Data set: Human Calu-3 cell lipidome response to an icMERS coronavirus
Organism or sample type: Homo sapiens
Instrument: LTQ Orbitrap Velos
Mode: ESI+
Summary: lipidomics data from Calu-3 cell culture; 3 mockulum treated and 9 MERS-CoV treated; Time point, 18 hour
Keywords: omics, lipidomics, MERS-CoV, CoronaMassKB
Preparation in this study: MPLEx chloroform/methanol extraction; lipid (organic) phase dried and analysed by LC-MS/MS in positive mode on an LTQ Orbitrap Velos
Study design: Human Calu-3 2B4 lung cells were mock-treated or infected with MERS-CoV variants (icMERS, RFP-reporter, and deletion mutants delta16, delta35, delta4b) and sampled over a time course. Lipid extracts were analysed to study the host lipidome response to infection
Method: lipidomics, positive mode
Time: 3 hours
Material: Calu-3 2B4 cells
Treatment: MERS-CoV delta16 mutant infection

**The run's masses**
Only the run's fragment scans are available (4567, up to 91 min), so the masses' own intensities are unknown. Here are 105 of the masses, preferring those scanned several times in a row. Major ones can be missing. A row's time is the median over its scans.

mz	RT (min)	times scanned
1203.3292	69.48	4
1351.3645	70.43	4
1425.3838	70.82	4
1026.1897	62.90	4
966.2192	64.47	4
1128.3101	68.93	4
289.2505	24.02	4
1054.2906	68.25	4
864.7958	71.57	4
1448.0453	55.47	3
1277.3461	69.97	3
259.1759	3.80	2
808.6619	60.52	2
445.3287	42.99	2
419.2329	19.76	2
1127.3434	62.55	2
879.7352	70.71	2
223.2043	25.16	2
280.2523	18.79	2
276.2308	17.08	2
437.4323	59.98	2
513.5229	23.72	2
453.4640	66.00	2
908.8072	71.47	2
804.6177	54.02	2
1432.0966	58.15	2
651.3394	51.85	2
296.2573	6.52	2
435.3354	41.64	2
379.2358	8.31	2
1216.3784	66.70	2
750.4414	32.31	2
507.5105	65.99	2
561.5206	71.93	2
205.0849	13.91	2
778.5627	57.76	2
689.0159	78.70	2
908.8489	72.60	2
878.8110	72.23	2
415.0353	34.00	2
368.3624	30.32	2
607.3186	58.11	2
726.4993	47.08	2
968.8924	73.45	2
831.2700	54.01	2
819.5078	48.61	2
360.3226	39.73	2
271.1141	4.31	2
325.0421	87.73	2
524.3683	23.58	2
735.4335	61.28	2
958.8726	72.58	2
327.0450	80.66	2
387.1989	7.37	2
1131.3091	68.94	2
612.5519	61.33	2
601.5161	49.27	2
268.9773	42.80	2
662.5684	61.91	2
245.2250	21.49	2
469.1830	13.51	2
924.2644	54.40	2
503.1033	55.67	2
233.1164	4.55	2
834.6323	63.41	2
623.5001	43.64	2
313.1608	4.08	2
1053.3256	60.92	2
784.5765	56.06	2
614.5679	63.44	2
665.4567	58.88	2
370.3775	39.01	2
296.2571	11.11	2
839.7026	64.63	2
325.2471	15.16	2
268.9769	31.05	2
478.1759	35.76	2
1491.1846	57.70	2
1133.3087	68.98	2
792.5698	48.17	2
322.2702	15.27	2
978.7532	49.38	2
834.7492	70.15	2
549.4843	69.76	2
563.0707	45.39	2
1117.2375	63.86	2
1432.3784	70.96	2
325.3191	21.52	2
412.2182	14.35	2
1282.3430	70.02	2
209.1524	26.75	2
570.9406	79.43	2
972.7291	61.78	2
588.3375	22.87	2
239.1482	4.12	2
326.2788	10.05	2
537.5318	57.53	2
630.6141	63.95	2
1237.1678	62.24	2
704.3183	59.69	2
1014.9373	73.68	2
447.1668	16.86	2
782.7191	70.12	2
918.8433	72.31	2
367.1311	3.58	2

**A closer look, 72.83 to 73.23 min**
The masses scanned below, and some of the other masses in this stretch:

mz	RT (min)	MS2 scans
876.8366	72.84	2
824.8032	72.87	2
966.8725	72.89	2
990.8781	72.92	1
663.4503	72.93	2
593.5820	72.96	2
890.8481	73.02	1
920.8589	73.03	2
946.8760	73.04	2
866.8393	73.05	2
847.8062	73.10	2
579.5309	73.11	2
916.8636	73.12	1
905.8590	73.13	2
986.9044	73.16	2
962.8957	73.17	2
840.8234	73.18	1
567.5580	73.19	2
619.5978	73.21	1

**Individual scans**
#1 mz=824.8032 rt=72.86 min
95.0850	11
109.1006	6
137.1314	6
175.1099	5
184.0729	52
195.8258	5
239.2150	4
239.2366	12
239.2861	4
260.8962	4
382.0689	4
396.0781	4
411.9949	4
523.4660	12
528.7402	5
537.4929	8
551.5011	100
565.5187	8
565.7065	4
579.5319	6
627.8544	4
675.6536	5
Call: Low-mass fragments fit 109.1006 C8H13+, 95.0850 C7H11+.

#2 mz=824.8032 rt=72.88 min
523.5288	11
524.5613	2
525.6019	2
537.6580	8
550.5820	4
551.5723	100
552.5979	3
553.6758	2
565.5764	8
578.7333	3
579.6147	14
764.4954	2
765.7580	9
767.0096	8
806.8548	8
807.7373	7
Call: Ion formula probably C52H106NO5+. This scan alone may not settle the call.

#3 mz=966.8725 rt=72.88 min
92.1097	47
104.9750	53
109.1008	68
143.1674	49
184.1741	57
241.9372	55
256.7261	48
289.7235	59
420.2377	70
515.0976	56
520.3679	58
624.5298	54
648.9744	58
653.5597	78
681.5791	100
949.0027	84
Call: Ion formula probably C63H114NO5+. The selected precursor is its M+2 isotope peak.

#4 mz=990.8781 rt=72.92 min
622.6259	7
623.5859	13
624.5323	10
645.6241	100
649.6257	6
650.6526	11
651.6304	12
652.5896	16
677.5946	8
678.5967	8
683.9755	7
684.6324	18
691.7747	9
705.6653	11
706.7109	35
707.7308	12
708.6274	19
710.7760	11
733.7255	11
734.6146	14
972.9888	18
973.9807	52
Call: Ion formula probably C65H116NO5+. This scan alone may not settle the call.

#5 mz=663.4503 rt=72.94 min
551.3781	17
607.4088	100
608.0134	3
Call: Ion formula C42H64O4P+; adduct and structure open. This scan alone may not settle the call.

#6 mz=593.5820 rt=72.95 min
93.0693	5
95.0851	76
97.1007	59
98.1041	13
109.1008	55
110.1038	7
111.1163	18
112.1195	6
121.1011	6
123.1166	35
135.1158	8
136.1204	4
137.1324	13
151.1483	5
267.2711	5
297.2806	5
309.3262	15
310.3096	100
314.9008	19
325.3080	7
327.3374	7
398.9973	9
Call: Low-mass fragments fit 151.1483 C11H19+, 137.1324 C10H17+, 123.1166 C9H15+, 121.1011 C9H13+, 111.1163 C8H15+, 109.1008 C8H13+, 97.1007 C7H13+, 95.0851 C7H11+.

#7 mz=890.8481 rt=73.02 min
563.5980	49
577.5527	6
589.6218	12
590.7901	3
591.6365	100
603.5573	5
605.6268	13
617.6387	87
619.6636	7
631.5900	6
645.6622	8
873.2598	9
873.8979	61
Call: Ion formula probably C57H112NO5+. This scan alone may not settle the call.

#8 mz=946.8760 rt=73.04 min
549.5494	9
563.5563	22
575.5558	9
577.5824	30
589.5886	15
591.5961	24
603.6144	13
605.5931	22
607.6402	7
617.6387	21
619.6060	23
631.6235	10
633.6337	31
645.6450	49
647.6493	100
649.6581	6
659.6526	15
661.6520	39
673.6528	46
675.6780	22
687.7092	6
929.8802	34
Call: Ion formula probably C60H116NO6+.

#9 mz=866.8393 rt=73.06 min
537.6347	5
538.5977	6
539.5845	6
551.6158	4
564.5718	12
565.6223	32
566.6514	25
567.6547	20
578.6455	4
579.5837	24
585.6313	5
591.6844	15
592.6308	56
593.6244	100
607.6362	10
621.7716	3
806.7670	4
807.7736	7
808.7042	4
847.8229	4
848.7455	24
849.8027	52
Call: Ion formula probably C55H110NO5+. The selected precursor is its M+2 isotope peak.

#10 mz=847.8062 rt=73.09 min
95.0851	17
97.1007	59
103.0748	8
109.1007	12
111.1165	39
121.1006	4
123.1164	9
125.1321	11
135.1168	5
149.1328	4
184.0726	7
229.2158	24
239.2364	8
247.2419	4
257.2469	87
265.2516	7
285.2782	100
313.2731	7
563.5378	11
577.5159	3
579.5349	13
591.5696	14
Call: Ion formula probably C55H107O5+.
Assigned peaks:
  95.0851 C7H11+
  97.1007 C7H13+
  103.0748 C5H11O2+
  109.1007 C8H13+
  111.1165 C8H15+
  123.1164 C9H15+
  125.1321 C9H17+
  135.1168 C10H15+
  229.2158 C14H29O2+
  239.2364 C16H31O+
  257.2469 C16H33O2+
  265.2516 C18H33O+
  285.2782 C18H37O2+
  313.2731 C19H37O3+
  563.5378 C37H71O3+
  579.5349 C37H71O4+
  591.5696 C39H75O3+

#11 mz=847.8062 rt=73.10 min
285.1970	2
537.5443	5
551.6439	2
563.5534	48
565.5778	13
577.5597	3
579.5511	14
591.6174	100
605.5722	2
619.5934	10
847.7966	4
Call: Ion formula probably C55H107O5+. This scan alone may not settle the call. Much of the strong signal is not assigned to this ion.

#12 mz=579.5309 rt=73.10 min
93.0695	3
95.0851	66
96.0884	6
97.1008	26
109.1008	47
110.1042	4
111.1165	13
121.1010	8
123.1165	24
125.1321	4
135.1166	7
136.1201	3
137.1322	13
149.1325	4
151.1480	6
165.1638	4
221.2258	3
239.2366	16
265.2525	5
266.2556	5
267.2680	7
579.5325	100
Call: Ion formula probably C37H71O4+.
Assigned peaks:
  93.0695 C7H9+
  95.0851 C7H11+
  97.1008 C7H13+
  109.1008 C8H13+
  111.1165 C8H15+
  121.1010 C9H13+
  123.1165 C9H15+
  125.1321 C9H17+
  135.1166 C10H15+
  137.1322 C10H17+
  149.1325 C11H17+
  151.1480 C11H19+
  165.1638 C12H21+
  221.2258 C16H29+
  239.2366 C16H31O+
  265.2525 C18H33O+
  267.2680 C18H35O+
  579.5325 C37H71O4+ precursor

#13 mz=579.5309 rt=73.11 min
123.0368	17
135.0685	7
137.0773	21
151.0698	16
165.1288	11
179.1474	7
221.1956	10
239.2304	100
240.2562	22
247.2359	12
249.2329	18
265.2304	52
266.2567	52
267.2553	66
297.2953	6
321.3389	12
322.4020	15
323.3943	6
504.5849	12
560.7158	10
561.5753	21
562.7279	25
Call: Ion formula C37H71O4+; adduct and structure open. This scan alone may not settle the call.

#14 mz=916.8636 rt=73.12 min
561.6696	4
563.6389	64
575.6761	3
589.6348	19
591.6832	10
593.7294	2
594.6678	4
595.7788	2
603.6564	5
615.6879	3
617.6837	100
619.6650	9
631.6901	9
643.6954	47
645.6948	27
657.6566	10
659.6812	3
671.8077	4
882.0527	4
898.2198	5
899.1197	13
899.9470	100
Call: Ion formula probably C59H114NO5+. This scan alone may not settle the call.

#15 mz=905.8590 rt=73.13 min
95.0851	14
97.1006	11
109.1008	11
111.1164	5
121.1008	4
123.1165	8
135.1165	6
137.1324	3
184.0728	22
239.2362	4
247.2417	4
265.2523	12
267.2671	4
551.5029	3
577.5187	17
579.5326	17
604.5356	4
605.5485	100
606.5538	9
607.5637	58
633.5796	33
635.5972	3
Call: Ion formula probably C57H113N2O5+. This scan alone may not settle the call.
Assigned peaks:
  95.0851 C7H11+
  97.1006 C7H13+
  109.1008 C8H13+
  111.1164 C8H15+
  121.1008 C9H13+
  123.1165 C9H15+
  135.1165 C10H15+
  247.2417 C18H31+
  265.2523 C18H33O+
  267.2671 C18H35O+
  577.5187 C37H69O4+
  579.5326 C37H71O4+
  605.5485 C39H73O4+
  607.5637 C39H75O4+
  633.5796 C41H77O4+

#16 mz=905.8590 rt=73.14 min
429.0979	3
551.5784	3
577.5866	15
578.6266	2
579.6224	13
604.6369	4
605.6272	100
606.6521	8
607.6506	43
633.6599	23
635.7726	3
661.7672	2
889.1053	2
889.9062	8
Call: Ion formula probably C57H113N2O5+. This scan alone may not settle the call.

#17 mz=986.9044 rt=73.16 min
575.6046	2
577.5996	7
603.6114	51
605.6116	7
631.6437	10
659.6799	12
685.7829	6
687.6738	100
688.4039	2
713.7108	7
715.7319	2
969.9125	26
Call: Ion formula C63H120NO6+; adduct and structure open. This scan alone may not settle the call.

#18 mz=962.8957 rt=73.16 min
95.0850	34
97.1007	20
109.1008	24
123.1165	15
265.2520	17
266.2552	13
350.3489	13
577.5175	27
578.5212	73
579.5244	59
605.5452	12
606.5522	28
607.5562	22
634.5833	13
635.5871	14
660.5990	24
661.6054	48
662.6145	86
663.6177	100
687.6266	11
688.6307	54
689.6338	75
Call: Ion formula probably C61H118NO6+. The selected precursor is its M+2 isotope peak.

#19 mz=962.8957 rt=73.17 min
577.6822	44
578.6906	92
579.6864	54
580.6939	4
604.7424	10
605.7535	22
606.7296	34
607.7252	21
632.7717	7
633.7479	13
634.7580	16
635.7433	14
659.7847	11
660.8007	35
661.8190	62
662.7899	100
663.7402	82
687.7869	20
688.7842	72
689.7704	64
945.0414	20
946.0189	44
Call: Ion formula probably C61H118NO6+. The selected precursor is its M+2 isotope peak.

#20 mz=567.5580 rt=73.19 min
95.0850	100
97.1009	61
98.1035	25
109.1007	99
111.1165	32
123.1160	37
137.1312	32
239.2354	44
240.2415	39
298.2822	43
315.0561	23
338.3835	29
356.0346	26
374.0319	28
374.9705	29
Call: Ion formula probably C39H71N2+. This scan alone may not settle the call.
Assigned peaks:
  95.0850 C7H11+
  97.1009 C7H13+
  109.1007 C8H13+
  111.1165 C8H15+
  123.1160 C9H15+

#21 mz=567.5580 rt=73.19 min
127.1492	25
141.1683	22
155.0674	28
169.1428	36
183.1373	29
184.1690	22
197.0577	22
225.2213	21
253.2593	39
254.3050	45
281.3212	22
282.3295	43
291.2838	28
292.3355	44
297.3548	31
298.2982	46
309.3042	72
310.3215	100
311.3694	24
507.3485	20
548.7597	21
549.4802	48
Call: Ion formula probably C39H71N2+. This scan alone may not settle the call.

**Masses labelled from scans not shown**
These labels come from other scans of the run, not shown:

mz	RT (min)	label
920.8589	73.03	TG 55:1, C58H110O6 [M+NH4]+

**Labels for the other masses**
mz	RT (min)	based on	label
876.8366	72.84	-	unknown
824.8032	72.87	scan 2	tentatively C52H106NO5+
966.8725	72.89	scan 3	perhaps an isotope peak of C63H114NO5+
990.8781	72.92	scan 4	tentatively C65H116NO5+
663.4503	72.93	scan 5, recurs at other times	probably C42H64O4P+ (perhaps background, or a peak's tail)
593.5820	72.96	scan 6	unknown
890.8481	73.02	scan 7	tentatively C57H112NO5+
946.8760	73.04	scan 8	tentatively C60H116NO6+
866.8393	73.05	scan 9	perhaps an isotope peak of C55H110NO5+
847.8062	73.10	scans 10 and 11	tentatively C55H107O5+
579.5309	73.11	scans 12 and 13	tentatively C37H71O4+
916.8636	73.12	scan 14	tentatively C59H114NO5+
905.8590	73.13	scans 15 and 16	tentatively C57H113N2O5+
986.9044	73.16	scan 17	probably C63H120NO6+
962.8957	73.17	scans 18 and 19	perhaps an isotope peak of C61H118NO6+
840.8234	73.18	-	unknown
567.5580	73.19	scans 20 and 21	tentatively C39H71N2+
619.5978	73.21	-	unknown